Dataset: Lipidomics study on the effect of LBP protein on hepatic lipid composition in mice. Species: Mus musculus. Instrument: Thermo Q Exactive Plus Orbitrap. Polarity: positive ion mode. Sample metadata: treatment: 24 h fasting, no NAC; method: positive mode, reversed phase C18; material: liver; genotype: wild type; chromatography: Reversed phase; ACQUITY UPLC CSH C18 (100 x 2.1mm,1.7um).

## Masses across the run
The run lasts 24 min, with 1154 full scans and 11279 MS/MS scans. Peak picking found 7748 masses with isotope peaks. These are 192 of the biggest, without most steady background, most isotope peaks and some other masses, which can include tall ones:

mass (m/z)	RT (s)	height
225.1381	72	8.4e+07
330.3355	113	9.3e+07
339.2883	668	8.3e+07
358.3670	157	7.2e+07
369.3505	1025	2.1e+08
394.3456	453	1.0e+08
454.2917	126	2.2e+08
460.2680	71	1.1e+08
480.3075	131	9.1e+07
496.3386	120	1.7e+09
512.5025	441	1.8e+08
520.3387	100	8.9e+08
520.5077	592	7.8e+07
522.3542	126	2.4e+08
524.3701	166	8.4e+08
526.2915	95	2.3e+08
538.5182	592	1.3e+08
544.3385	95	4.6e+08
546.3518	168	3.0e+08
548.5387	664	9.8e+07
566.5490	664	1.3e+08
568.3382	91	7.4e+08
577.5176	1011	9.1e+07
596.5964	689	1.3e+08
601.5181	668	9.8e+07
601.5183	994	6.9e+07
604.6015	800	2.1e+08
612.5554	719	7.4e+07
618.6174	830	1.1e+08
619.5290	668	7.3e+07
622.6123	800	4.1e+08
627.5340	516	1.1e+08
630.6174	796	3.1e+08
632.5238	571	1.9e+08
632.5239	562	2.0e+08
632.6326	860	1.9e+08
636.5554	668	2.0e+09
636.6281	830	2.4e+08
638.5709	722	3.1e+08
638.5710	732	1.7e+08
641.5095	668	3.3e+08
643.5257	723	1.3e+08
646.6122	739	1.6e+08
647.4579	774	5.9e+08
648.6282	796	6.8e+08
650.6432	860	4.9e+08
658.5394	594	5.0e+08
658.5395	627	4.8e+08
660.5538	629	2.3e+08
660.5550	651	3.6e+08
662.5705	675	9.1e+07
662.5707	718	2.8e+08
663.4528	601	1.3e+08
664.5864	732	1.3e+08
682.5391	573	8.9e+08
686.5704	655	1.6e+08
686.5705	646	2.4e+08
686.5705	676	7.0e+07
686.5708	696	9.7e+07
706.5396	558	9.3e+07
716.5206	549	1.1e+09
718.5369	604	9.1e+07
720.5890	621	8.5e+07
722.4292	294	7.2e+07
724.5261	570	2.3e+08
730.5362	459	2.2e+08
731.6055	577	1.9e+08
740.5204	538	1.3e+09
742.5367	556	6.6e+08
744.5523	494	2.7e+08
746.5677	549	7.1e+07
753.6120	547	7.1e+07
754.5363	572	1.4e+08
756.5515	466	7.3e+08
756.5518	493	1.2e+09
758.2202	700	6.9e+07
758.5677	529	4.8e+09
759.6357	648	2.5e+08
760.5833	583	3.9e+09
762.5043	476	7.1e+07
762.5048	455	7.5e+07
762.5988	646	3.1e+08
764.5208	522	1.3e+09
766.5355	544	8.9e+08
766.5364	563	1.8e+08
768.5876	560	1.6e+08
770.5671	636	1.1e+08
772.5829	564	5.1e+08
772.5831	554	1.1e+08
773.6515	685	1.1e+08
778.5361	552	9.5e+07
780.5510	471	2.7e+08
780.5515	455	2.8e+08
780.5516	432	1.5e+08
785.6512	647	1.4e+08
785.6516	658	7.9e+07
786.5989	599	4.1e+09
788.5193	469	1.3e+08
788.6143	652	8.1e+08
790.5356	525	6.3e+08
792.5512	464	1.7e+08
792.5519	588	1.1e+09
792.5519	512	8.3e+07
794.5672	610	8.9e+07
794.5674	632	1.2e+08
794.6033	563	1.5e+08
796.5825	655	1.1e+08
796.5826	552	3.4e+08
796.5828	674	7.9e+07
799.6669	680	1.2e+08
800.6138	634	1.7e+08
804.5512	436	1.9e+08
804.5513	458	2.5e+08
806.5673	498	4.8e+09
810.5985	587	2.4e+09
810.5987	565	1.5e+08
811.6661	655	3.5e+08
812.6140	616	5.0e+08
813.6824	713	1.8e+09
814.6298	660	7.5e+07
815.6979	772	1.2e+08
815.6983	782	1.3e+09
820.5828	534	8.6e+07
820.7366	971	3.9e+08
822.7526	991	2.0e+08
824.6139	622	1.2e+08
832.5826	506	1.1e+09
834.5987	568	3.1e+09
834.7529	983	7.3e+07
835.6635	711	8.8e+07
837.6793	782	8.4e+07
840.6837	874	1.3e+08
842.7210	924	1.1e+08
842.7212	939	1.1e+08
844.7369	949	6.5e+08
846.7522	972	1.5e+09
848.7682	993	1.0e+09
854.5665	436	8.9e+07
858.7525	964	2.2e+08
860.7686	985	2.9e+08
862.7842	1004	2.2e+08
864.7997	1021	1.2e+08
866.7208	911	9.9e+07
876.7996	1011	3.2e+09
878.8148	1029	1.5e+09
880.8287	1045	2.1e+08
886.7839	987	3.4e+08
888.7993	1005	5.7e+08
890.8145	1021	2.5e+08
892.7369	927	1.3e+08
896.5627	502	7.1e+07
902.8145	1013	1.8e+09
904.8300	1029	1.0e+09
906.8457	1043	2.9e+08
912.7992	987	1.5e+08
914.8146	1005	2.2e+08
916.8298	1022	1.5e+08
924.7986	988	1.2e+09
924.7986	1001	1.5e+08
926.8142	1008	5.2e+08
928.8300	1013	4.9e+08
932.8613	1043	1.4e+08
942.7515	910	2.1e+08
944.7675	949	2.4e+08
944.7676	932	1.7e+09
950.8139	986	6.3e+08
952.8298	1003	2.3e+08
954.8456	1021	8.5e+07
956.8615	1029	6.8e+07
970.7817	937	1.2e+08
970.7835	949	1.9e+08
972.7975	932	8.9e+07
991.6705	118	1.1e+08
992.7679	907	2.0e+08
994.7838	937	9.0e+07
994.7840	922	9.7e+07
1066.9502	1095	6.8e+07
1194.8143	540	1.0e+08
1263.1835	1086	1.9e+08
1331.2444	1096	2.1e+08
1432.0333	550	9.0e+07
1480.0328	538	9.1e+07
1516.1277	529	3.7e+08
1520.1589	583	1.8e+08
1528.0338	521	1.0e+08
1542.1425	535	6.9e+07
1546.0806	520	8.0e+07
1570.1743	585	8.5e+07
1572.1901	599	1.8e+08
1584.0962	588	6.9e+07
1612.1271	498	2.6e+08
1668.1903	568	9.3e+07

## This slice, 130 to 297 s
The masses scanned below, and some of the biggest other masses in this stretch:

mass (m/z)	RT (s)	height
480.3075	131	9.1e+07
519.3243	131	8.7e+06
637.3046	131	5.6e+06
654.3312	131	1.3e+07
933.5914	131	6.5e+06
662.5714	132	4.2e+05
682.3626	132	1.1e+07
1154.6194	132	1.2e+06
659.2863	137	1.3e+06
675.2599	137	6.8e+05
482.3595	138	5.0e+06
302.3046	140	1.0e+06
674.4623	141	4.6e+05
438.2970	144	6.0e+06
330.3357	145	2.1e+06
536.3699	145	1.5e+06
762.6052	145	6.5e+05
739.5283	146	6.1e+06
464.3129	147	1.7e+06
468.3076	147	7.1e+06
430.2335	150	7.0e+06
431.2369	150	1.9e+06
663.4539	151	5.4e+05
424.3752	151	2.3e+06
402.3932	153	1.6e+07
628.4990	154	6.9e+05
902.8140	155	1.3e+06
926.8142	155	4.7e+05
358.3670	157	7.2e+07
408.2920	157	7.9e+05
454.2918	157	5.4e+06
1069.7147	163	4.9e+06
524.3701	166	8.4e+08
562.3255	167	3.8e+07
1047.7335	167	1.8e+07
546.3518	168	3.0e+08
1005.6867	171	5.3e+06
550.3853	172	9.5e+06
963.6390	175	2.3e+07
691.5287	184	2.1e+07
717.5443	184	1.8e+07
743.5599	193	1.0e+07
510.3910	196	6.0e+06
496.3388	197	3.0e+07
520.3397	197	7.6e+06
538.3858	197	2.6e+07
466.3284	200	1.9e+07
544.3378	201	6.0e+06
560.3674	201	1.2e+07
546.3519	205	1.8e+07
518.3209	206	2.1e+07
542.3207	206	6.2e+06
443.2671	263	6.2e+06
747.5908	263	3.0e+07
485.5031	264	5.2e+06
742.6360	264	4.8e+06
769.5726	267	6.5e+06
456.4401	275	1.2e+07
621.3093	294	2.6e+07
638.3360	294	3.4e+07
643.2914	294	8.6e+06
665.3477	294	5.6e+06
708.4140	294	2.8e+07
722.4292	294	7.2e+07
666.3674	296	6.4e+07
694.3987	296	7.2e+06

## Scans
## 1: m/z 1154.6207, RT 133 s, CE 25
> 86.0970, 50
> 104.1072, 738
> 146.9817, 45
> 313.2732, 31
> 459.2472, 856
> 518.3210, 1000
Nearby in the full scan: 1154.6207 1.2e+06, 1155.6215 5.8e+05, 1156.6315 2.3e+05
Fragments with one fitting formula: 104.1072 C5H14NO+, 86.0970 C5H12N+. Often a marker: 104.1072 (choline); isomers are possible.

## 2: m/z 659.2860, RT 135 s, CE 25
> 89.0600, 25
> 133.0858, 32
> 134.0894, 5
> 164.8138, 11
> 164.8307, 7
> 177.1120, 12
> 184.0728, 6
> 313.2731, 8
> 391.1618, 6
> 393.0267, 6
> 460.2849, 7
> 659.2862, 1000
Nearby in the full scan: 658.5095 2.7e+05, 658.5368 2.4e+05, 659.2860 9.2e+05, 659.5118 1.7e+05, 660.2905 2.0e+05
Likely formula C33H50O8P2 ([M+Na]+, ion C33H50NaO8P2+). Another ion of the same compound would help confirm this. Estimated probability 0.74.
Fragment ions:
  313.2731 = C19H37O3+
  393.0267 = C15H16NaO7P2+
  659.2862 = C33H50NaO8P2+ precursor

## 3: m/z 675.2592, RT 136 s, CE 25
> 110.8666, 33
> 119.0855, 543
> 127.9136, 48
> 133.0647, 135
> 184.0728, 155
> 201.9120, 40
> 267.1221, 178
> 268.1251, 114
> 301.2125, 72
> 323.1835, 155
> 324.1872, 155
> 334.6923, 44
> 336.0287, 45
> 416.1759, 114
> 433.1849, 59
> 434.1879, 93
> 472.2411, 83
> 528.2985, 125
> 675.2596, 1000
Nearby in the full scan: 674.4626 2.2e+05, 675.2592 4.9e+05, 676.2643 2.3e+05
Appears at about the same time as scan 2, and together they fit one molecule, C33H50O8P2, as [M+Na]+ there and [M+K]+ here. The ion is then C33H50KO8P2+.
Fragment ions:
  119.0855 = C9H11+
  133.0647 = C9H9O+
  267.1221 = C14H19O5+
  268.1251 = C21H16+•
  324.1872 = C25H24+•
  528.2985 = C31H45O5P+•
  675.2596 = C33H50KO8P2+ precursor

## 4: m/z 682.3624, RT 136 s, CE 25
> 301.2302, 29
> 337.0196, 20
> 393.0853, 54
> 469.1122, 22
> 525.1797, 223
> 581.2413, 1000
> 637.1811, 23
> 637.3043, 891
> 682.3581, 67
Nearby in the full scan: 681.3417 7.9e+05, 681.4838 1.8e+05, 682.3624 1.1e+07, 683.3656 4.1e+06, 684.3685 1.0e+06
Candidate ion formulas, none certain: C35H58NO8P2+ 0.46.

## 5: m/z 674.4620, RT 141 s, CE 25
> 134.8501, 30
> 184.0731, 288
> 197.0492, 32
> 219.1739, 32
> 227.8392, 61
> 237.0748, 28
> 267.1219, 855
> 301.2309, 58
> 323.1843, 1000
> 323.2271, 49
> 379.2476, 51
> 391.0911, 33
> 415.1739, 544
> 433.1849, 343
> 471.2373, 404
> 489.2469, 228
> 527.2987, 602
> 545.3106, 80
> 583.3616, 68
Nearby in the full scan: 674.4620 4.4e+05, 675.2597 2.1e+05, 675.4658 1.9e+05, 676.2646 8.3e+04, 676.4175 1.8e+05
Likely CC(C)(C)c1cc(CCC(=O)OCC(CO)(CO)COC(=O)CCc2cc(C(C)(C)C)c(O)c(C(C)(C)C)c2)cc(C(C)(C)C)c1O (C39H60O8, [M+NH4]+). Estimated probability 0.75.
Possible structures for C39H60O8 [M+NH4]+ (probability):
  CC(C)(C)c1cc(CCC(=O)OCC(CO)(CO)COC(=O)CCc2cc(C(C)(C)C)c(O)c(C(C)(C)C)c2)cc(C(C)(C)C)c1O (0.75)
  not listed (0.25)
Fragment ions:
  267.1219 = C14H19O5+
  323.1843 = C18H27O5+
  379.2476 = C22H35O5+
  433.1849 = C23H29O8+
  489.2469 = C27H37O8+
  545.3106 = C31H45O8+

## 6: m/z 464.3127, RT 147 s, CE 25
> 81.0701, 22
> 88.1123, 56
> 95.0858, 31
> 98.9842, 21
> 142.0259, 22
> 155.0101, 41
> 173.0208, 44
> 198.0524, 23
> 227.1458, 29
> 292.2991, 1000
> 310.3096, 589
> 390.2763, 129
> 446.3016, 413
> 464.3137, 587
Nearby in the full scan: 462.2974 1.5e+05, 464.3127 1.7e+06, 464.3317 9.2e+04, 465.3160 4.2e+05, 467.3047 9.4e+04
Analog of LPE O-16:1; mass difference +26.0157, +C2H2. Likely C23H46NO6P, observed as [M+H]+. Likely change: C2H2 more (two carbons and a double bond). The link is tentative.
Fragment ions:
  81.0701 = C6H9+
  95.0858 = C7H11+
  98.9842 = H4O4P+
  142.0259 = C2H9NO4P+
  155.0101 = C3H8O5P+
  198.0524 = C5H13NO5P+
  292.2991 = C20H38N+
  310.3096 = C20H40NO+
  390.2763 = C20H41NO4P+
  446.3016 = C23H45NO5P+
  464.3137 = C23H47NO6P+ precursor

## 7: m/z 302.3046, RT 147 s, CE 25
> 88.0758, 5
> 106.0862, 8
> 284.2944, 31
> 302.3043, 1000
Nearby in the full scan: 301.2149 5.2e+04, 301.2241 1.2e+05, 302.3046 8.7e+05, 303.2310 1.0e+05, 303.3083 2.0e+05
Ion formula C18H40NO2+; adduct and structure open. Estimated probability 1.00.
Fragment ions:
  284.2944 = C18H38NO+
  302.3043 = C18H40NO2+ precursor

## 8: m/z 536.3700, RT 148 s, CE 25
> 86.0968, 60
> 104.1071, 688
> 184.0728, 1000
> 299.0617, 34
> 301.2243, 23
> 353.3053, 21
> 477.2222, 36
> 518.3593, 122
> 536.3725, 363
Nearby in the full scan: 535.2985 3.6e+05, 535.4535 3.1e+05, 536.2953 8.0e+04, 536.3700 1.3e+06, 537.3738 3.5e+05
[M+H]+ of LPC 19:1, C27H54NO7P (rule-based lipid annotation).
Fragment ions:
  86.0968 = C5H12N+
  104.1071 = C5H14NO+
  184.0728 = C5H15NO4P+
  518.3593 = C27H53NO6P+
  536.3725 = C27H55NO7P+ precursor

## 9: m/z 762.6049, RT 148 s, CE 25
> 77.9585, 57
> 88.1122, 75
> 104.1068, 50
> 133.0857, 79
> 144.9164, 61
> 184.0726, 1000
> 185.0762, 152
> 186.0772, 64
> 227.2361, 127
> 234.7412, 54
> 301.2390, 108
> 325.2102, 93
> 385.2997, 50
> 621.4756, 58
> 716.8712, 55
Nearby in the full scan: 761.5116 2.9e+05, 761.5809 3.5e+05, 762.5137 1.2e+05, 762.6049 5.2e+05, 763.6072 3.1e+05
Fragments with one fitting formula: 104.1068 C5H14NO+, 88.1122 C5H14N+.

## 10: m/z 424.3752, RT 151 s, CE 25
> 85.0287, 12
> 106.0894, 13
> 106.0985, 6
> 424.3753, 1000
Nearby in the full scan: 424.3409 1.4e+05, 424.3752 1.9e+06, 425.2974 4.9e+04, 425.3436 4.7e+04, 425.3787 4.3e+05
Ion formula C24H51NNaO3+; adduct and structure open. Another ion of the same compound would help confirm this.

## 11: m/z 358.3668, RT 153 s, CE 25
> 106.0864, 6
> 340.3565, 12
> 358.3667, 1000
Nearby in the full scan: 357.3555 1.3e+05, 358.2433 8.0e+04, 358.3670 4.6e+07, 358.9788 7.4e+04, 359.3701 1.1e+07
Ion formula C22H48NO2+; adduct and structure open. Estimated probability 1.00.
Fragment ions:
  340.3565 = C22H46NO+
  358.3667 = C22H48NO2+ precursor

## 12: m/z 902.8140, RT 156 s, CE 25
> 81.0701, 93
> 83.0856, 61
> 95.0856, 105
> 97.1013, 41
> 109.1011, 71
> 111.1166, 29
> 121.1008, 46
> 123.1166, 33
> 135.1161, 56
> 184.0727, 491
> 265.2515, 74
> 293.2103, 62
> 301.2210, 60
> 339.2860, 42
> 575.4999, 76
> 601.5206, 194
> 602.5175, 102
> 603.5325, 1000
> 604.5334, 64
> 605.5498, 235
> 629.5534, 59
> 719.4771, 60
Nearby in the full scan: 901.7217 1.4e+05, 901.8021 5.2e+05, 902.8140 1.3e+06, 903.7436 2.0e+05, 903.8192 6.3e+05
[M+NH4]+ of TG 54:3, C57H104O6 (rule-based lipid annotation).
Fragment ions:
  81.0701 = C6H9+
  83.0856 = C6H11+
  95.0856 = C7H11+
  97.1013 = C7H13+
  109.1011 = C8H13+
  121.1008 = C9H13+
  135.1161 = C10H15+
  293.2103 = C18H29O3+
  601.5206 = C39H69O4+
  602.5175 = C38H68NO4+
  605.5498 = C39H73O4+
  629.5534 = C41H73O4+

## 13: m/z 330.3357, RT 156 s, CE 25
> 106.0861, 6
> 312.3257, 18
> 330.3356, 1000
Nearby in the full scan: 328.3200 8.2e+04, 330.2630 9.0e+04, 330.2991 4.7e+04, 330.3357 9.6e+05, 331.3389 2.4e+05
Ion formula C20H44NO2+; adduct and structure open. Estimated probability 1.00.
Fragment ions:
  312.3257 = C20H42NO+
  330.3356 = C20H44NO2+ precursor

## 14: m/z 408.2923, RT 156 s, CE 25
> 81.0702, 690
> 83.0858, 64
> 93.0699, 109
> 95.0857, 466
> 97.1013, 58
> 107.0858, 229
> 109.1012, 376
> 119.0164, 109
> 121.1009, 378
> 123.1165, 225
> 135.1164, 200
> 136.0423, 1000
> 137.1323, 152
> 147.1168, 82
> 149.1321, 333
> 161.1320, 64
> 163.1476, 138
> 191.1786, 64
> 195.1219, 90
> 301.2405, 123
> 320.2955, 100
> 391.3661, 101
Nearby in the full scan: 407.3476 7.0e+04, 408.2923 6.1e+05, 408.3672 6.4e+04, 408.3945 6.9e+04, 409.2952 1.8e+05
Likely formula C24H41NO2S ([M+H]+, ion C24H42NO2S+). Estimated probability 0.96.
Possible structures for C24H41NO2S [M+H]+ (probability):
  COC(=O)C(N)CSCC=C(C)CCC=C(C)CCC=C(C)CCC=C(C)C (0.37)
  COC(=O)C(CS)NCC=C(C)CCC=C(C)CCC=C(C)CCC=C(C)C (0.04)
  COC(=O)C(N)CSC(C=C(C)CCC=C(C)C)CC=C(C)CCC=C(C)C (0.03)
  not listed (0.56)
Fragment ions:
  81.0702 = C6H9+
  83.0858 = C6H11+
  93.0699 = C7H9+
  95.0857 = C7H11+
  97.1013 = C7H13+
  107.0858 = C8H11+
  109.1012 = C8H13+
  119.0164 = C4H7O2S+
  121.1009 = C9H13+
  123.1165 = C9H15+
  135.1164 = C10H15+
  136.0423 = C4H10NO2S+
  137.1323 = C10H17+
  147.1168 = C11H15+
  149.1321 = C11H17+
  161.1320 = C12H17+
  163.1476 = C12H19+
  301.2405 = C20H31NO+•
  320.2955 = C21H38NO+

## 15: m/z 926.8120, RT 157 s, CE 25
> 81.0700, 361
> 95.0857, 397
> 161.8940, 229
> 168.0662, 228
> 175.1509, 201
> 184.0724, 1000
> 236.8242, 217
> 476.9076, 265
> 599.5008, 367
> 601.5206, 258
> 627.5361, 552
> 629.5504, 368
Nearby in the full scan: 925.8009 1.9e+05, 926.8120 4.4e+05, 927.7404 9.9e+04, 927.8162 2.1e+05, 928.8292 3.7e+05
Formula only (level 4): ion C59H108NO6+; adduct uncertain.
Fragment ions:
  81.0700 = C6H9+
  95.0857 = C7H11+
  168.0662 = C8H10NO3+
  601.5206 = C39H69O4+
  627.5361 = C41H71O4+
  629.5504 = C41H73O4+

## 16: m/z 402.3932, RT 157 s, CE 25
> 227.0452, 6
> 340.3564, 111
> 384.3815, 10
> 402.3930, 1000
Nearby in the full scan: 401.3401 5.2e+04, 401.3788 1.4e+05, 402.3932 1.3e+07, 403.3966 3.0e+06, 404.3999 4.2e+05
Ion formula C24H52NO3+; adduct and structure open. Estimated probability 0.98.
Fragment ions:
  340.3564 = C22H46NO+
  402.3930 = C24H52NO3+ precursor

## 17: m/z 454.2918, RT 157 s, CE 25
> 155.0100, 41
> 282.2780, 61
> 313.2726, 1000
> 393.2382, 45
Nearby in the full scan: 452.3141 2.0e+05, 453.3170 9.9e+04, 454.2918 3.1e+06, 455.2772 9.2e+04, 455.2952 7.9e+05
LPE 16:0, C21H44NO7P, [M+H]+; lysophosphatidylethanolamine by its class-specific fragments. Branching and the place of the chain on the backbone are not determined.
Fragment ions:
  155.0100 = C3H8O5P+

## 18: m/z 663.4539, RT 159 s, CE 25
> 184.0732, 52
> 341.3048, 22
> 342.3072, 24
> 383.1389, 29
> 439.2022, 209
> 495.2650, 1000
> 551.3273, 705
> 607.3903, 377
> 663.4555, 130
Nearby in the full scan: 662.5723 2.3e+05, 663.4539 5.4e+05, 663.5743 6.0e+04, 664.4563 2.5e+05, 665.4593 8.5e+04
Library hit: Tris(2,4-di-tert-butylphenyl)phosphate; C42H63O4P; [M+H]+; CC(C)(C)c1ccc(OP(=O)(Oc2ccc(C(C)(C)C)cc2C(C)(C)C)Oc2ccc(C(C)(C)C)cc2C(C)(C)C)c(C(C)(C)C)c1. Regioisomers cannot be ruled out by MS2.
Fragment ions:
  439.2022 = C26H32O4P+
  495.2650 = C30H40O4P+
  551.3273 = C34H48O4P+
  607.3903 = C38H56O4P+
  663.4555 = C42H64O4P+ precursor

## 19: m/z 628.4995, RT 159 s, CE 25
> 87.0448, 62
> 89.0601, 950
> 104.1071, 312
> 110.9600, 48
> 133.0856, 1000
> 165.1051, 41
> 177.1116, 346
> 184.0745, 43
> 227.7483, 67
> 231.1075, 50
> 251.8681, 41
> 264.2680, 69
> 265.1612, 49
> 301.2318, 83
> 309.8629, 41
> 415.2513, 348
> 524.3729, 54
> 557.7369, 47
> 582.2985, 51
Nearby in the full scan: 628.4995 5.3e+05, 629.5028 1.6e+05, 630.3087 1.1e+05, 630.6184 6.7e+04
Ion formula C32H70NO10+; adduct and structure open. Estimated probability 0.96.
Fragment ions:
  87.0448 = C4H7O2+
  89.0601 = C4H9O2+
  133.0856 = C6H13O3+
  177.1116 = C8H17O4+
  264.2680 = C18H34N+

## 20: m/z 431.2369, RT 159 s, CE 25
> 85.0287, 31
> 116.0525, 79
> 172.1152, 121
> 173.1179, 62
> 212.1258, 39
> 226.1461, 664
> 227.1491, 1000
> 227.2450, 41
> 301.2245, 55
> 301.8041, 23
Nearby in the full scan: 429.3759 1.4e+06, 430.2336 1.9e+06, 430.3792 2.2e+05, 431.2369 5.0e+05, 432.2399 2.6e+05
Fragments with one fitting formula: 173.1179 C9H17O3+.

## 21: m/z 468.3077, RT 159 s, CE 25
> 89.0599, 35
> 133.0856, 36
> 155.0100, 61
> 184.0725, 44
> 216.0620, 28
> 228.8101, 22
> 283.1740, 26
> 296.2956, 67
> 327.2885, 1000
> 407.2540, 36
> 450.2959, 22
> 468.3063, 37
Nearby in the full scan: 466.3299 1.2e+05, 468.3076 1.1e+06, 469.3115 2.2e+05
lysophosphatidylethanolamine; LPE 17:0; C22H46NO7P; [M+H]+. The spectrum gives chain length, not branching or attachment site.
Fragment ions:
  155.0100 = C3H8O5P+
  296.2956 = C19H38NO+
  327.2885 = C20H39O3+
  468.3063 = C22H47NO7P+ precursor

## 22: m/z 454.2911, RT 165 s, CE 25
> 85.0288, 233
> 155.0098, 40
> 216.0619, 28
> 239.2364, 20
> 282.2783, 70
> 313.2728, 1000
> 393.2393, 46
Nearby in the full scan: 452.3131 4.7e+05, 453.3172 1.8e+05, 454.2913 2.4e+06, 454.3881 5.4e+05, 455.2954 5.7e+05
LPE 16:0, C21H44NO7P, [M+H]+; lysophosphatidylethanolamine by its class-specific fragments. The spectrum gives chain length, not branching or attachment site.
Fragment ions:
  85.0288 = C4H5O2+
  155.0098 = C3H8O5P+
  282.2783 = C18H36NO+
  313.2728 = C19H37O3+
  393.2393 = C19H38O6P+

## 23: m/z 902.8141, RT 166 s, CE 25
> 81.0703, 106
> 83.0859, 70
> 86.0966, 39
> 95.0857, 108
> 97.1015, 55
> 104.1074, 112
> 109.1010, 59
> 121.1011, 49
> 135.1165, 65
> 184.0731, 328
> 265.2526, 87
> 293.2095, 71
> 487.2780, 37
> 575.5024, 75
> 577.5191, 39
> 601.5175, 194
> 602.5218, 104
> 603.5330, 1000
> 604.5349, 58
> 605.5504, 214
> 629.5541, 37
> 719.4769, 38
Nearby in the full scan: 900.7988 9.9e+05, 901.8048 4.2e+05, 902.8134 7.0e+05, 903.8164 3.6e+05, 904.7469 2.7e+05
Formula only (level 4): ion C57H108NO6+; adduct uncertain.
Fragment ions:
  81.0703 = C6H9+
  83.0859 = C6H11+
  95.0857 = C7H11+
  97.1015 = C7H13+
  104.1074 = C5H14NO+
  109.1010 = C8H13+
  121.1011 = C9H13+
  135.1165 = C10H15+
  265.2526 = C18H33O+
  575.5024 = C37H67O4+
  601.5175 = C39H69O4+
  603.5330 = C39H71O4+
  605.5504 = C39H73O4+

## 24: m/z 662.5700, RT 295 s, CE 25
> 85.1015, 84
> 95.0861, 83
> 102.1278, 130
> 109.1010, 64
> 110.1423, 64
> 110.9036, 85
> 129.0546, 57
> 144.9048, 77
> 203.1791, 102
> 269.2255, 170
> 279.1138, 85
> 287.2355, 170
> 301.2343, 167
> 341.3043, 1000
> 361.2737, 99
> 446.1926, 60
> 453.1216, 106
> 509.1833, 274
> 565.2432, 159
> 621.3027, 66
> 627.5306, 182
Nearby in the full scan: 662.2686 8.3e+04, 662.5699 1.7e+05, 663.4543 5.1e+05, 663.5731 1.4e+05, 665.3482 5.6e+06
Likely formula C41H72O5 ([M+NH4]+, ion C41H76NO5+). Estimated probability 0.99.
Fragment ions:
  85.1015 = C6H13+
  95.0861 = C7H11+
  109.1010 = C8H13+
  129.0546 = C6H9O3+
  203.1791 = C15H23+
  269.2255 = C20H29+
  341.3043 = C21H41O3+
  361.2737 = C23H37O3+

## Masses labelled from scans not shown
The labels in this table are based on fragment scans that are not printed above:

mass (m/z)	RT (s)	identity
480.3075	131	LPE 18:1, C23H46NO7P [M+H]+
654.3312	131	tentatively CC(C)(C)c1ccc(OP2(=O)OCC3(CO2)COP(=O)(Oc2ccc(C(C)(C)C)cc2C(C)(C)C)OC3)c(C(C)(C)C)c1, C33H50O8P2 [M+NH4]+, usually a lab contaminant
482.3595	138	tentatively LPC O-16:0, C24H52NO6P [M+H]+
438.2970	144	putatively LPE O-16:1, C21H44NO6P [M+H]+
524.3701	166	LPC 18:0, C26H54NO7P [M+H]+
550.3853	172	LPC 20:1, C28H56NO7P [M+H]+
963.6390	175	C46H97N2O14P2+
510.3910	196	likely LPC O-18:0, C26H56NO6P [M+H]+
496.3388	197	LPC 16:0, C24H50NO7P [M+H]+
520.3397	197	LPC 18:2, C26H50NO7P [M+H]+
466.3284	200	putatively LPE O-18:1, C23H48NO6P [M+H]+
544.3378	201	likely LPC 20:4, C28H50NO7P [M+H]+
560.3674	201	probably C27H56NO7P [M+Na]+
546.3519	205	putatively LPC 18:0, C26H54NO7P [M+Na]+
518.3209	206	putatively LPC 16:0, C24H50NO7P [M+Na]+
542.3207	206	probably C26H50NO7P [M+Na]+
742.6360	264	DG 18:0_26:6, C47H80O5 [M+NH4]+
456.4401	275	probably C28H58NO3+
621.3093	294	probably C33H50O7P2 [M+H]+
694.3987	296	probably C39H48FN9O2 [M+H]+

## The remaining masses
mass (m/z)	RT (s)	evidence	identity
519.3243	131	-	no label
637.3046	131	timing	probably [M+H]+ of the molecule that gives 654.3312 (C33H50O8P2), usually a lab contaminant
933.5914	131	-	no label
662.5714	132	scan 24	probably C41H72O5 [M+NH4]+
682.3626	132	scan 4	no label
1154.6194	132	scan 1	no label
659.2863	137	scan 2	probably C33H50O8P2 [M+Na]+
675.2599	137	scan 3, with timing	probably [M+K]+ of the molecule that gives 659.2863 (C33H50O8P2)
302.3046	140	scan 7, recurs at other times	C18H40NO2+ (perhaps background, or a peak's tail)
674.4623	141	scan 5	likely CC(C)(C)c1cc(CCC(=O)OCC(CO)(CO)COC(=O)CCc2cc(C(C)(C)C)c(O)c(C(C)(C)C)c2)cc(C(C)(C)C)c1O, C39H60O8 [M+NH4]+, usually a lab contaminant
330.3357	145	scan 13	C20H44NO2+
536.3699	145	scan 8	LPC 19:1, C27H54NO7P [M+H]+
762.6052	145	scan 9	no label
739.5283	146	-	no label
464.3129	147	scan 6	probably C23H46NO6P [M+H]+
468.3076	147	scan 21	LPE 17:0, C22H46NO7P [M+H]+
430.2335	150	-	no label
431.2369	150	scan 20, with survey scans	probably an isotope peak of 430.2335
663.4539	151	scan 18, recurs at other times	putatively Tris(2,4-di-tert-butylphenyl)phosphate, C42H63O4P [M+H]+, usually a lab contaminant (perhaps background, or a peak's tail)
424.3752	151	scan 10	probably C24H51NNaO3+
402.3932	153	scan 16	C24H52NO3+
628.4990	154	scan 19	C32H70NO10+
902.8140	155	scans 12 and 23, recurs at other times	TG 54:3, C57H104O6 [M+NH4]+ (perhaps background, or a peak's tail)
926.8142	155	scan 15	C59H108NO6+
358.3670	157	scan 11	C22H48NO2+
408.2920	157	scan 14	probably C24H41NO2S [M+H]+
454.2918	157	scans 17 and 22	LPE 16:0, C21H44NO7P [M+H]+
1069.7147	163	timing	probably [2M+Na]+ of the molecule that gives 524.3701 (LPC 18:0)
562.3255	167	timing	probably [M+K]+ of the molecule that gives 524.3701 (LPC 18:0)
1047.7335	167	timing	probably [2M+H]+ of the molecule that gives 524.3701 (LPC 18:0)
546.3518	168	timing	probably [M+Na]+ of the molecule that gives 524.3701 (LPC 18:0)
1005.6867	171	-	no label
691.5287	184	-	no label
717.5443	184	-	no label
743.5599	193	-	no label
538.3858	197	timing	probably [M+H]+ of the molecule that gives 560.3674 (C27H56NO7P)
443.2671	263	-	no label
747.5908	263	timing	probably [M+Na]+ of the molecule that gives 742.6360 (DG 18:0_26:6)
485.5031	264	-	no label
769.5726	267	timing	probably [M+2Na-H]+ of the molecule that gives 742.6360 (DG 18:0_26:6)
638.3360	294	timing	probably [M+NH4]+ of the molecule that gives 621.3093 (C33H50O7P2)
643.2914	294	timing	probably [M+Na]+ of the molecule that gives 621.3093 (C33H50O7P2)
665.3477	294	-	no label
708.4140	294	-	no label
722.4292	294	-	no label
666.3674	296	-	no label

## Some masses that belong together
- At 131 s, 2 masses probably come from one molecule, tentatively CC(C)(C)c1ccc(OP2(=O)OCC3(CO2)COP(=O)(Oc2ccc(C(C)(C)C)cc2C(C)(C)C)OC3)c(C(C)(C)C)c1 (C33H50O8P2), usually a lab contaminant: 654.3312 [M+NH4]+ and 637.3046 [M+H]+.
- At 137 s, 2 masses probably come from one molecule, C33H50O8P2: 659.2863 [M+Na]+ and 675.2599 [M+K]+.
- At 166 s, 5 masses probably come from one molecule, LPC 18:0 (C26H54NO7P): 524.3701 [M+H]+, 546.3518 [M+Na]+, 562.3255 [M+K]+, 1047.7335 [2M+H]+ and 1069.7147 [2M+Na]+.
- At 201 s, 2 masses probably come from one molecule, C27H56NO7P: 560.3674 [M+Na]+ and 538.3858 [M+H]+.
- At 264 s, 3 masses probably come from one molecule, DG 18:0_26:6 (C47H80O5): 742.6360 [M+NH4]+, 747.5908 [M+Na]+ and 769.5726 [M+2Na-H]+.
- At 294 s, 3 masses probably come from one molecule, C33H50O7P2: 621.3093 [M+H]+, 643.2914 [M+Na]+ and 638.3360 [M+NH4]+.